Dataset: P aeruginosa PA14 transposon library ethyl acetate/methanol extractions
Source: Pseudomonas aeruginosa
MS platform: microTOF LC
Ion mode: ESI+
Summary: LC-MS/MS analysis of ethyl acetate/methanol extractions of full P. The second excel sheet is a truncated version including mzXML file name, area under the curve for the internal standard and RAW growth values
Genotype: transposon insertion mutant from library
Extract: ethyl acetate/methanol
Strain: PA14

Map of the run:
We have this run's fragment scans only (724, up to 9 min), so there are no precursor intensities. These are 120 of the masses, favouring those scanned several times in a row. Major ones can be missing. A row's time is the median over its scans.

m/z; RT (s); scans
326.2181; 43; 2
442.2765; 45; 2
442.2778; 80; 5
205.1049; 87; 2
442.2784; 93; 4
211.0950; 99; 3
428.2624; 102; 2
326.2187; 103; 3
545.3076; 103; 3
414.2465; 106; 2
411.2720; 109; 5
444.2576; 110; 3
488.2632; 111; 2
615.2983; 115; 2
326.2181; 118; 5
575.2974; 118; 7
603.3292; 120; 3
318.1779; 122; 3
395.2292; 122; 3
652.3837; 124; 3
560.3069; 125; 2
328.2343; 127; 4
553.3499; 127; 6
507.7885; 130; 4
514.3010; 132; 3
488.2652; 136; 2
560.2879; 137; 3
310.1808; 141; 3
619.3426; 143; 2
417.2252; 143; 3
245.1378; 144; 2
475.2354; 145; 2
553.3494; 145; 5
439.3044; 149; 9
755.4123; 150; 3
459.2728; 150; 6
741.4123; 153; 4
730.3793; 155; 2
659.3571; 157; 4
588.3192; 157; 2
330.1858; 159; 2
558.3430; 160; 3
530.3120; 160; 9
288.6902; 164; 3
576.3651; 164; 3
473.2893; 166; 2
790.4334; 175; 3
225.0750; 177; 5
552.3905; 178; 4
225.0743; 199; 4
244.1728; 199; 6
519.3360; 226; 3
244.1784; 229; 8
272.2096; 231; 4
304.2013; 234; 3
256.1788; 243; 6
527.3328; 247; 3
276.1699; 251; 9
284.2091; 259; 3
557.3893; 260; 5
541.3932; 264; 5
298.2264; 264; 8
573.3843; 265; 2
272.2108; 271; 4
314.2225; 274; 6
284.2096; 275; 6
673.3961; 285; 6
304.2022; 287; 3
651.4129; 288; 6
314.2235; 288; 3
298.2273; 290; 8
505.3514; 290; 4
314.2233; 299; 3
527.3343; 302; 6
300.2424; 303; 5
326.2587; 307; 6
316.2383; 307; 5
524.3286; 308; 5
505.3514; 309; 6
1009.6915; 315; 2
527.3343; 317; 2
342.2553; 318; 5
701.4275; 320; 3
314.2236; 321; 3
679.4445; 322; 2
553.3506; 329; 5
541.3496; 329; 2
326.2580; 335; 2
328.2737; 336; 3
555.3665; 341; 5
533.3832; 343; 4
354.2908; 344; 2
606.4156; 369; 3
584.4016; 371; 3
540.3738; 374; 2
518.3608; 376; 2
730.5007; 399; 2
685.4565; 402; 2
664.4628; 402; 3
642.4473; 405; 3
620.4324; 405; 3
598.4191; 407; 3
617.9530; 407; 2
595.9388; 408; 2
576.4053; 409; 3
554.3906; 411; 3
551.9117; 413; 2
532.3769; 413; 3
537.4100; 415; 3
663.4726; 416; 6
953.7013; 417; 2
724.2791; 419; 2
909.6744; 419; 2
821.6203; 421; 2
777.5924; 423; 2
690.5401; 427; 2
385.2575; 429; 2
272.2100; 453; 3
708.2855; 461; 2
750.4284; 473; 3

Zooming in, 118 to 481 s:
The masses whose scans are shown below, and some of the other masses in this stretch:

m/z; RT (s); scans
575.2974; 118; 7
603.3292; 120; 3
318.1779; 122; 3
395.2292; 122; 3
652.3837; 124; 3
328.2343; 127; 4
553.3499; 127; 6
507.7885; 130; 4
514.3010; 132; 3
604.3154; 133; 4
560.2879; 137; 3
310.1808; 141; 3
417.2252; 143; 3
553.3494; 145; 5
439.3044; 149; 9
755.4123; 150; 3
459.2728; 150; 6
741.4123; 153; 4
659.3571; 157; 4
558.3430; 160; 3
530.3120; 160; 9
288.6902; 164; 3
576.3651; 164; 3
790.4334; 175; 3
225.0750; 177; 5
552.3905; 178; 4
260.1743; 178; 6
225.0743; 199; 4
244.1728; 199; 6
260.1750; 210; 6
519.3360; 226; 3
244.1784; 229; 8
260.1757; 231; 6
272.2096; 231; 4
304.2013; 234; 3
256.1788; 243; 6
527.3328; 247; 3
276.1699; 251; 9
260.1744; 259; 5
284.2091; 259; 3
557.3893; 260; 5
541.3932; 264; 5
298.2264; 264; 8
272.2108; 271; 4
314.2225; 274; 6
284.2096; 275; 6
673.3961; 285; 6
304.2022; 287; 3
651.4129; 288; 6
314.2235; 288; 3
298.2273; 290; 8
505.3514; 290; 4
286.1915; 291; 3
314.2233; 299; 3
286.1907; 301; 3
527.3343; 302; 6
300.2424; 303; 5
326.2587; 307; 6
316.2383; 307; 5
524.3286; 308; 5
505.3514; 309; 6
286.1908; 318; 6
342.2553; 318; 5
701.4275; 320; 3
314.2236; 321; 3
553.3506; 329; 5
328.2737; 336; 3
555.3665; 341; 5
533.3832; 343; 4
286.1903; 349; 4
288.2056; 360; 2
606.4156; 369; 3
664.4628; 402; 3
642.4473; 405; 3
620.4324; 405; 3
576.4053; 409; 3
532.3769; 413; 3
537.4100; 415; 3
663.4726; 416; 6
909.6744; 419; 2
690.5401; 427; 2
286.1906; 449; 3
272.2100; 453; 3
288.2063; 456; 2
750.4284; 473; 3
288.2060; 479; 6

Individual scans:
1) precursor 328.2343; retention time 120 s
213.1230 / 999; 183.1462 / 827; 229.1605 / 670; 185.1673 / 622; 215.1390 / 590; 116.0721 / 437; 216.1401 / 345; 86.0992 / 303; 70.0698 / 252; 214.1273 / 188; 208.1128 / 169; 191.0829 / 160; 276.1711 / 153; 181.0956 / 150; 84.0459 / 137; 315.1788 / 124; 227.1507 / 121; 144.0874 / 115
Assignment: Ion formula probably C14H34NO7+. The call may need more than this one scan. Some main peaks are unassigned, so the spectrum may be mixed.

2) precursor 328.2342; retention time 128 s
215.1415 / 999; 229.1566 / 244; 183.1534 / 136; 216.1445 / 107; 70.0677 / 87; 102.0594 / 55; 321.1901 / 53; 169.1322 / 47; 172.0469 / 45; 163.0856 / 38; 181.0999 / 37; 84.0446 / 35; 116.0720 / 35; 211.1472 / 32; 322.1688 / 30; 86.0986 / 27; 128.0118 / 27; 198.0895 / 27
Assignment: Ion formula probably C14H34NO7+. The call may need more than this one scan. Some main peaks are unassigned, so the spectrum may be mixed.

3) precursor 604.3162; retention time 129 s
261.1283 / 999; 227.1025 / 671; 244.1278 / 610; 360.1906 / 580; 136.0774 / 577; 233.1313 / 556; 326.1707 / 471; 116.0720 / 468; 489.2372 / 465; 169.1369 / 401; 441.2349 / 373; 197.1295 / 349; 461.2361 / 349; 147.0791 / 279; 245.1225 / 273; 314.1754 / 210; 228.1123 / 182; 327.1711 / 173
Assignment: Tentatively CC(C)C(N)C(=O)N1CCCC1C(=O)NC(Cc1ccc(O)cc1)C(=O)N1CCCC1C(=O)NC(CCC(N)=O)C(=O)O or a related isomer (C29H42N6O8, [M+H]+). The selected precursor is its M+1 isotope peak. (p = 0.56)

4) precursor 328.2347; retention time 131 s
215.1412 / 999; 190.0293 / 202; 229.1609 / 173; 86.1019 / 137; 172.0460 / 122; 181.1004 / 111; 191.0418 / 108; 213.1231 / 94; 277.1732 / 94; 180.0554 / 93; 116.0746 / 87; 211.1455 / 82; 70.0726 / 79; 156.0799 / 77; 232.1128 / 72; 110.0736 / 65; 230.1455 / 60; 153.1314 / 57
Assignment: Ion formula probably C14H34NO7+. The call may need more than this one scan. Some main peaks are unassigned, so the spectrum may be mixed.

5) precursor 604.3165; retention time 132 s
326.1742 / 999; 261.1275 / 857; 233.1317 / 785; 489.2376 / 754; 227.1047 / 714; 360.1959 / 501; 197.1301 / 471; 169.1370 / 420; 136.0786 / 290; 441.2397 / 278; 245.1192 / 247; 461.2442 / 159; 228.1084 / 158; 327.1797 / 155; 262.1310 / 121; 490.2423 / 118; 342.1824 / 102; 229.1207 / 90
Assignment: Tentatively CC(C)C(N)C(=O)N1CCCC1C(=O)NC(Cc1ccc(O)cc1)C(=O)N1CCCC1C(=O)NC(CCC(N)=O)C(=O)O or a related isomer (C29H42N6O8, [M+H]+). The selected precursor is its M+1 isotope peak. (p = 0.58)

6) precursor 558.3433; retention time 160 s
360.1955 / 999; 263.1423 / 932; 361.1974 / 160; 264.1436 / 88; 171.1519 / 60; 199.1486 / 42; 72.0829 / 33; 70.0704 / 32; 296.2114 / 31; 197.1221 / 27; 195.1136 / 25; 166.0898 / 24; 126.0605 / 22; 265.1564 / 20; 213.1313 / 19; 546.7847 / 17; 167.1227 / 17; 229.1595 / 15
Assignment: Ion formula probably C28H44N7O5+. Another ion of the same compound would help confirm this. (p = 0.73).
Peak formulas, by exact mass: 199.1486 C15H19+ | 263.1423 C19H19O+

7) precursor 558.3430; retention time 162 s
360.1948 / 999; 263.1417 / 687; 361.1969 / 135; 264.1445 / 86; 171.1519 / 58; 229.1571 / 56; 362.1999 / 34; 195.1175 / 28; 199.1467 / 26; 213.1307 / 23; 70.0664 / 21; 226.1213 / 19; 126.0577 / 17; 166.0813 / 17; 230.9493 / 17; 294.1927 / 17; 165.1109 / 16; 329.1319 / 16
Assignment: Ion formula probably C28H44N7O5+. Another ion of the same compound would help confirm this. (p = 0.85)

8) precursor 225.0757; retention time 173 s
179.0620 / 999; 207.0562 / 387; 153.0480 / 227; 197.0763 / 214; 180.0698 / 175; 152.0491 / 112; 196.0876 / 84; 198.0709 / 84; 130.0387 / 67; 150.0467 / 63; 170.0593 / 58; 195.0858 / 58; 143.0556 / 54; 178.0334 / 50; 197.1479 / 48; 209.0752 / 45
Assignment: Ion formula probably C12H9N4O+.

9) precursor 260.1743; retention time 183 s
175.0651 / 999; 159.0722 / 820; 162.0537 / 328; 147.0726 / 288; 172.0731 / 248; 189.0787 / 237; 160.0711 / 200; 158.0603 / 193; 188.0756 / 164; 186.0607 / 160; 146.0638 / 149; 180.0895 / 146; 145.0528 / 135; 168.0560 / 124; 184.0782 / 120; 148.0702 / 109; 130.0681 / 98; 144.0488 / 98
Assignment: Probably not a sample metabolite as such: calcium adduct ion, CaC15H26N+. (p = 0.82)

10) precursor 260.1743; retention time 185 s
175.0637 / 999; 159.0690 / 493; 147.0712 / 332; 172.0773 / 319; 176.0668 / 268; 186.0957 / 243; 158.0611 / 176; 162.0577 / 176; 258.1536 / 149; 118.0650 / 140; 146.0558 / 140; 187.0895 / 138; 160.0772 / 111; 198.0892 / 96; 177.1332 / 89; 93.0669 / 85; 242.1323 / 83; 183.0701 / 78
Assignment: Probably not a sample metabolite as such: calcium adduct ion, CaC15H26N+. (p = 0.82)

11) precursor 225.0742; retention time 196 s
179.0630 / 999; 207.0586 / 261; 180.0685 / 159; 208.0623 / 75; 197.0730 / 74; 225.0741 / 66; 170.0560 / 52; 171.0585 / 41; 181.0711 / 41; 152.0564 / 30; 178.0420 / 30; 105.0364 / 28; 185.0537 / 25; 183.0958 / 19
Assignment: Ion formula probably C11H13O5+. A better scan would help confirm this. Some main peaks are unassigned, so the spectrum may be mixed.

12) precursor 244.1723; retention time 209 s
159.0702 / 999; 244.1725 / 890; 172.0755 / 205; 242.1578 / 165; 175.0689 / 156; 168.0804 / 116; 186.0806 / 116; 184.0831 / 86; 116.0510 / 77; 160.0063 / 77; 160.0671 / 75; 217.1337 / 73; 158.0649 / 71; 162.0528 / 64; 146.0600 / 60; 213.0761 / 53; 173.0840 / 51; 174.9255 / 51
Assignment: Ion formula probably C16H22NO+. A better scan would help confirm this. Some main peaks are unassigned, so the spectrum may be mixed.

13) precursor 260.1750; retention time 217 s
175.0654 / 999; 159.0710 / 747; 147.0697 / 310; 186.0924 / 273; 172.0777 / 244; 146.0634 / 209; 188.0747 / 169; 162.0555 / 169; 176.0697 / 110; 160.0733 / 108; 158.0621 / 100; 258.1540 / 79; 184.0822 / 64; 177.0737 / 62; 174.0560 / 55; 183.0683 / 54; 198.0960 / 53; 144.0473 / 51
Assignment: Probably not a sample metabolite as such: calcium adduct ion, CaC15H26N+. (p = 0.82)

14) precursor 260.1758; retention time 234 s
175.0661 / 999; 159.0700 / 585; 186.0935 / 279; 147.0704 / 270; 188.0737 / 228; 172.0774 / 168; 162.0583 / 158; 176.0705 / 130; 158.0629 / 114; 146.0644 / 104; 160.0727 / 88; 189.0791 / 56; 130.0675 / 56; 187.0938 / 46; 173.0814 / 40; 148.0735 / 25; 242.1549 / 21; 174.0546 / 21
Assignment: Probably not a sample metabolite as such: calcium adduct ion, CaC15H26N+. (p = 0.82)

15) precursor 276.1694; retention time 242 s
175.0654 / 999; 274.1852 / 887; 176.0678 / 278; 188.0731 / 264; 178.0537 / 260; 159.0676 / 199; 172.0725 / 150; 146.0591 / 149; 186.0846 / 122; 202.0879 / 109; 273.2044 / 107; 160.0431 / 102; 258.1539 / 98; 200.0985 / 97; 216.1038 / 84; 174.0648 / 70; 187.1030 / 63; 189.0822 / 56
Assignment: Ion formula probably C15H22N3O2+. The call may need more than this one scan. Some main peaks are unassigned, so the spectrum may be mixed.

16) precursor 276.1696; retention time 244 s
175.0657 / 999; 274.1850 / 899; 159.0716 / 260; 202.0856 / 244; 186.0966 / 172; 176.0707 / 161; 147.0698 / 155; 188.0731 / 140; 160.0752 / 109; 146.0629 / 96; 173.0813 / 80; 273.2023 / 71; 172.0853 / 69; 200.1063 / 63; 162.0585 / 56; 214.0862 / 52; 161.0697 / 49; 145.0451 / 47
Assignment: Ion formula probably C15H22N3O2+. The call may need more than this one scan. Some main peaks are unassigned, so the spectrum may be mixed.

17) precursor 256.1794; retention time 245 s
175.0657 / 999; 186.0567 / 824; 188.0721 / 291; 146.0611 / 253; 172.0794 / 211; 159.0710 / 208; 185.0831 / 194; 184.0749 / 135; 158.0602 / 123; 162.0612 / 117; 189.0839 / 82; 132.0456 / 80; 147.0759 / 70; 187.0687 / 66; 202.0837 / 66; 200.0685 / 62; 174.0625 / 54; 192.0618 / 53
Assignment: Probably not a sample metabolite as such: calcium adduct ion, CaC12H28N2O+. A better scan would help confirm this. (p = 0.61)

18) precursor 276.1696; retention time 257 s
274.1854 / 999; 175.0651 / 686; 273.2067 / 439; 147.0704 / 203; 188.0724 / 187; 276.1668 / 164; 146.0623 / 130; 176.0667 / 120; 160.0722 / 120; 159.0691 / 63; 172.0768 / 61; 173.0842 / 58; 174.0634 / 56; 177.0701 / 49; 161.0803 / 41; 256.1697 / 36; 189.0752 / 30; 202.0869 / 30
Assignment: Ion formula probably C15H22N3O2+. The call may need more than this one scan. Some main peaks are unassigned, so the spectrum may be mixed.

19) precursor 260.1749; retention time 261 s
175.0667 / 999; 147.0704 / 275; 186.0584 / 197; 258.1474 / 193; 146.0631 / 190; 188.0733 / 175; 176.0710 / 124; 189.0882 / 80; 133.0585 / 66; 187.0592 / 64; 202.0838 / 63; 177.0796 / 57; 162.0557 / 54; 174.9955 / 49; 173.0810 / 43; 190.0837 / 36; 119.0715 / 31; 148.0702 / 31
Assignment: Probably not a sample metabolite as such: calcium adduct ion, CaC11H28N2O2+. (p = 0.64)

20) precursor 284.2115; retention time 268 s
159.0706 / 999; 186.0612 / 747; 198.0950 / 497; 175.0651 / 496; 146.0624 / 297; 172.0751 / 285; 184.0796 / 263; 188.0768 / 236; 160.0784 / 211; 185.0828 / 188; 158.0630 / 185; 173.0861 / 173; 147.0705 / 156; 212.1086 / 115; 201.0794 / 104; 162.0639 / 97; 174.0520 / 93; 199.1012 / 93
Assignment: Probably not a sample metabolite as such: calcium adduct ion, CaC14H32N2O+. A better scan would help confirm this. (p = 0.83)

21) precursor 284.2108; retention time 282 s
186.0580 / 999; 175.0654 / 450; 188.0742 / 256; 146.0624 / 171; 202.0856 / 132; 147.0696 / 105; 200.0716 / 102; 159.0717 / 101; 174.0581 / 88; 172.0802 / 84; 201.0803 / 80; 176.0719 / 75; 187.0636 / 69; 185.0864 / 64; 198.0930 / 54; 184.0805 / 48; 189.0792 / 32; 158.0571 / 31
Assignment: Probably not a sample metabolite as such: calcium adduct ion, CaC14H32N2O+. A better scan would help confirm this. (p = 0.84)

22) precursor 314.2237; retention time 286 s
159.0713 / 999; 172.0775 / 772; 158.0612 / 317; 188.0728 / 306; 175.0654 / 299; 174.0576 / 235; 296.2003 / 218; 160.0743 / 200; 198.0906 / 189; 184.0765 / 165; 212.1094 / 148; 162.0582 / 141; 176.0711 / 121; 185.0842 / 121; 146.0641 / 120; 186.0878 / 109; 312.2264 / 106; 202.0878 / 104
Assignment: Probably not a sample metabolite as such: calcium adduct ion, CaC17H33NNa+. (p = 0.66)

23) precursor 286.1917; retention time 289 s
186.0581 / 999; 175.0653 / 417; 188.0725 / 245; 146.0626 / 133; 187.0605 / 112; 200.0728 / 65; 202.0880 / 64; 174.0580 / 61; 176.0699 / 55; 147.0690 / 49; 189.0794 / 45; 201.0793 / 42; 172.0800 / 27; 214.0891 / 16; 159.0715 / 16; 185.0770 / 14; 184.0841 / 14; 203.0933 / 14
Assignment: Probably not a sample metabolite as such: calcium adduct ion, CaC17H28N+. (p = 0.81)

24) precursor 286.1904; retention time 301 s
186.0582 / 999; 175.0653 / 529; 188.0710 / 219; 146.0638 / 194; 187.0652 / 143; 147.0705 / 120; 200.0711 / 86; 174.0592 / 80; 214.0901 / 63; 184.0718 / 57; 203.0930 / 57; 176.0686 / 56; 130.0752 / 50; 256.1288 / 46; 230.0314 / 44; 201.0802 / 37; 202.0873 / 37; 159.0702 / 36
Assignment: Probably not a sample metabolite as such: calcium adduct ion, CaC17H28N+. (p = 0.81)

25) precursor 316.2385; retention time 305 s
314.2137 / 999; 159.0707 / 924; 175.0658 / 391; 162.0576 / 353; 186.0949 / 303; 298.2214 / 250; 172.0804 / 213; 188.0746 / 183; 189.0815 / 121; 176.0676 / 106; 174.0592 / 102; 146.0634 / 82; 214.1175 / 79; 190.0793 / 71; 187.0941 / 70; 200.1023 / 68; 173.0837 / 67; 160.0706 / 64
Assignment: Probably not a sample metabolite as such: calcium adduct ion, CaC15H36N2O2+. A better scan would help confirm this. (p = 0.53)

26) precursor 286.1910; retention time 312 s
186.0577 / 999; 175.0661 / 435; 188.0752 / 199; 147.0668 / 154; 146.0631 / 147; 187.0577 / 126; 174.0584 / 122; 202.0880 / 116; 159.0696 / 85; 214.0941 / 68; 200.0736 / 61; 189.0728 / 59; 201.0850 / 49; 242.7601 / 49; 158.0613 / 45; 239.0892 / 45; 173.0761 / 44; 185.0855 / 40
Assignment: Probably not a sample metabolite as such: calcium adduct ion, CaC17H28N+. (p = 0.81)

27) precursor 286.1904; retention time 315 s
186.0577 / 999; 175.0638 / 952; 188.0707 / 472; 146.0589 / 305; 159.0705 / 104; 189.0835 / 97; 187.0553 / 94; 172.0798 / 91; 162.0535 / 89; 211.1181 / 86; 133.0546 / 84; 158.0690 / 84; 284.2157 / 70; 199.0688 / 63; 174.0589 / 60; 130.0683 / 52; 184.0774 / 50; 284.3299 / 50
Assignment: Probably not a sample metabolite as such: calcium adduct ion, CaC15H29NNa+. (p = 0.79)

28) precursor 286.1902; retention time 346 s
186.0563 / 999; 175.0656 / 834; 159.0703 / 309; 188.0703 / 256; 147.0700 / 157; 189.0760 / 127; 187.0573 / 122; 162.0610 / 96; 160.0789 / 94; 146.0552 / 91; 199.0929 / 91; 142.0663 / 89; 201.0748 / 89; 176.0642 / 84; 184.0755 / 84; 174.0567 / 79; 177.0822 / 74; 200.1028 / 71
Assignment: Probably not a sample metabolite as such: calcium adduct ion, CaC13H30N2O2+. (p = 0.54)

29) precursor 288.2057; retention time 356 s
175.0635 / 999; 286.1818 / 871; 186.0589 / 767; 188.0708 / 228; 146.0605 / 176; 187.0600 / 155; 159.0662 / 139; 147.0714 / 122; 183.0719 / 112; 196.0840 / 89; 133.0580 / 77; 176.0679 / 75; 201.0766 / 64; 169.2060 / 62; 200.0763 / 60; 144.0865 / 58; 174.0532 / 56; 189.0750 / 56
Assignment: Probably not a sample metabolite as such: calcium adduct ion, CaC17H30N+. (p = 0.56)

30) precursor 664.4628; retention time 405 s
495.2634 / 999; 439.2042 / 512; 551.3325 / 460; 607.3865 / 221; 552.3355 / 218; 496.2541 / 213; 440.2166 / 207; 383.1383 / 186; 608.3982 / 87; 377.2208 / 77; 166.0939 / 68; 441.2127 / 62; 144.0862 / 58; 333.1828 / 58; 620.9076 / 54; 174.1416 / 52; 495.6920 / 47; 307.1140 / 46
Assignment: Ion formula probably C39H62N5O2S+. (p = 0.57).
Peak formulas, by exact mass: 333.1828 C23H25O2+ | 377.2208 C24H29N2O2+ | 440.2166 C23H30N5O2S+ | 608.3982 C35H54N5O2S+ loss of C4H8
Chance of each structure for C39H61N5O2S [M+H]+: CCCCCCCCSc1nc(Nc2cc(C(C)(C)C)c(O)c(C(C)(C)C)c2)nc(Nc2cc(C(C)(C)C)c(O)c(C(C)(C)C)c2)n1 (14%) | other (86%)

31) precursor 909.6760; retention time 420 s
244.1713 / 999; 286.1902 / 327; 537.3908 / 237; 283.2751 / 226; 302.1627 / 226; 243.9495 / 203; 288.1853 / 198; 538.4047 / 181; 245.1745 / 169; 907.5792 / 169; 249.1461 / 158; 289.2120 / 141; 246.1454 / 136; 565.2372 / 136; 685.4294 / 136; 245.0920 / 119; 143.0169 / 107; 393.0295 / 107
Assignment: Ion formula probably C52H93O12+. Another ion of the same compound would help confirm this.

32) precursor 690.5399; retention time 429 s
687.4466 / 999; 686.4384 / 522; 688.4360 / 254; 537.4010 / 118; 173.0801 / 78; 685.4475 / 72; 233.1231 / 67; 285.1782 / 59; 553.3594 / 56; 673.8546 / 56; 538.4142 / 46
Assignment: Ion formula probably C38H77NO7P+. Some main peaks are unassigned, so the spectrum may be mixed.

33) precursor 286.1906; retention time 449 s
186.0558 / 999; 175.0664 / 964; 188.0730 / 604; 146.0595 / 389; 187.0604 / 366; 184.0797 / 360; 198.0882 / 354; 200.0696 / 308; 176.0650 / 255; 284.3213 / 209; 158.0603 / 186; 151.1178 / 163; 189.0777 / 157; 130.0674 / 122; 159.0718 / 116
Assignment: Probably not a sample metabolite as such: calcium adduct ion, CaC17H28N+. (p = 0.81)

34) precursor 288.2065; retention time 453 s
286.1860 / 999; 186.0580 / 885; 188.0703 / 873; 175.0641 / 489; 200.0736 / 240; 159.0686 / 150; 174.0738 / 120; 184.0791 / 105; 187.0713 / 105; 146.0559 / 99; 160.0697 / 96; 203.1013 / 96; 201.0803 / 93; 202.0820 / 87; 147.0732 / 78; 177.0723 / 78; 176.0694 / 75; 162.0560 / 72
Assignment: Probably not a sample metabolite as such: magnesium adduct ion, MgC14H29N2ONa+. (p = 0.58)

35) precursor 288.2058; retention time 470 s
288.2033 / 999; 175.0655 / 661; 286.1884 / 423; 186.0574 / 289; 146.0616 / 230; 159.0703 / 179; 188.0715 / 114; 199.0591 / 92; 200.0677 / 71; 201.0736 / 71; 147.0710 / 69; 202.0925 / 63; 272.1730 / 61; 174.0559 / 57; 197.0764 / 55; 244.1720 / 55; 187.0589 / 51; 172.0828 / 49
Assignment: Probably not a sample metabolite as such: magnesium adduct ion, MgC14H29N2ONa+. (p = 0.58)

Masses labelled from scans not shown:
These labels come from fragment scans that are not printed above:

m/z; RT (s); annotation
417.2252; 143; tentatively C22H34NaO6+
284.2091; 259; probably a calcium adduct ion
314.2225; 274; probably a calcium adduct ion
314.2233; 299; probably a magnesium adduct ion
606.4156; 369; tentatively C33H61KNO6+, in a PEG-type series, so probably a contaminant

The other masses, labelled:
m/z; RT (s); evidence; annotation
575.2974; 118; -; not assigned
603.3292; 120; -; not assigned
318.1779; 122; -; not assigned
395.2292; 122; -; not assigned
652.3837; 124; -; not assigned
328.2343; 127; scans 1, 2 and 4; tentatively C14H34NO7+ (the spectrum may be mixed)
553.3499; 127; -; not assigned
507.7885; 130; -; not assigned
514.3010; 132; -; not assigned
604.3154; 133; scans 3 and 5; perhaps an isotope peak of C29H43N6O8+
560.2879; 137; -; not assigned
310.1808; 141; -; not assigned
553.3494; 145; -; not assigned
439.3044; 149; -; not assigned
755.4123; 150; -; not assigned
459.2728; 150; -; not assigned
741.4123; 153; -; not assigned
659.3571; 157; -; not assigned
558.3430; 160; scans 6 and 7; tentatively C28H44N7O5+
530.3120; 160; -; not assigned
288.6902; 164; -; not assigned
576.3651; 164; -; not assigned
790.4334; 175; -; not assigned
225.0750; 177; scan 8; tentatively C12H9N4O+
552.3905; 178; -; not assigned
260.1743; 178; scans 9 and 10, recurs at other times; probably a calcium adduct ion (perhaps background, or a peak's tail)
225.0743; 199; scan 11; tentatively C11H13O5+ (the spectrum may be mixed)
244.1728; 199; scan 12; tentatively C16H22NO+ (the spectrum may be mixed)
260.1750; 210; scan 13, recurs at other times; probably a calcium adduct ion (perhaps background, or a peak's tail)
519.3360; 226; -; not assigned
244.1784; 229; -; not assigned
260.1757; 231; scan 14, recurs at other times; probably a calcium adduct ion (perhaps background, or a peak's tail)
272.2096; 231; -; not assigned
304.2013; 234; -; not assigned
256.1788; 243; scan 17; probably a calcium adduct ion
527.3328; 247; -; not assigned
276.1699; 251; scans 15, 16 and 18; tentatively C15H22N3O2+ (the spectrum may be mixed)
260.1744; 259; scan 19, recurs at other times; probably a calcium adduct ion (perhaps background, or a peak's tail)
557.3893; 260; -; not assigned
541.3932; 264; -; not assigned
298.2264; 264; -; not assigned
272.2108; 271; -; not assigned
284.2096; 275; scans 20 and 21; probably a calcium adduct ion
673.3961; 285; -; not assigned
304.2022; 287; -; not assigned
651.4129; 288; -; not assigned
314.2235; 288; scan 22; probably a calcium adduct ion
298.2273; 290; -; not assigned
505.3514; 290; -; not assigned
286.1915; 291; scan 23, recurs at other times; probably a calcium adduct ion (perhaps background, or a peak's tail)
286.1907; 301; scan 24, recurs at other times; probably a calcium adduct ion (perhaps background, or a peak's tail)
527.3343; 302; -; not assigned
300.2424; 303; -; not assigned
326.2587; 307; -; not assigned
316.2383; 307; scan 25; probably a calcium adduct ion
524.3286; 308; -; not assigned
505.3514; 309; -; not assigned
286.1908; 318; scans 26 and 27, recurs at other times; probably a calcium adduct ion (perhaps background, or a peak's tail)
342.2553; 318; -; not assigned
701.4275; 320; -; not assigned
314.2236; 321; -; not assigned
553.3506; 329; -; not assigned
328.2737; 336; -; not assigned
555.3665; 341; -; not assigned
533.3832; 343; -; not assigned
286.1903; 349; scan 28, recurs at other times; probably a calcium adduct ion (perhaps background, or a peak's tail)
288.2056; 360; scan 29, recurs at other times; probably a calcium adduct ion (perhaps background, or a peak's tail)
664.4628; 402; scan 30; tentatively C39H62N5O2S+
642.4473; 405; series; likely a PEG-type polymer or detergent, in a series with steps of C2H4O
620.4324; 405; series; likely a PEG-type polymer or detergent, in a series with steps of C2H4O
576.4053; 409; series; likely a PEG-type polymer or detergent, in a series with steps of C2H4O
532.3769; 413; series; likely a PEG-type polymer or detergent, in a series with steps of C2H4O
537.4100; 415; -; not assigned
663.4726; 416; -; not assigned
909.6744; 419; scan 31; tentatively C52H93O12+
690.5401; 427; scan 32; tentatively C38H77NO7P+ (the spectrum may be mixed)
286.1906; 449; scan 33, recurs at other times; probably a calcium adduct ion (perhaps background, or a peak's tail)
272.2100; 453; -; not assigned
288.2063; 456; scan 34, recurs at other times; probably a magnesium adduct ion (perhaps background, or a peak's tail)
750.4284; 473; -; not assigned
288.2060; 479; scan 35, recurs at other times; probably a magnesium adduct ion (perhaps background, or a peak's tail)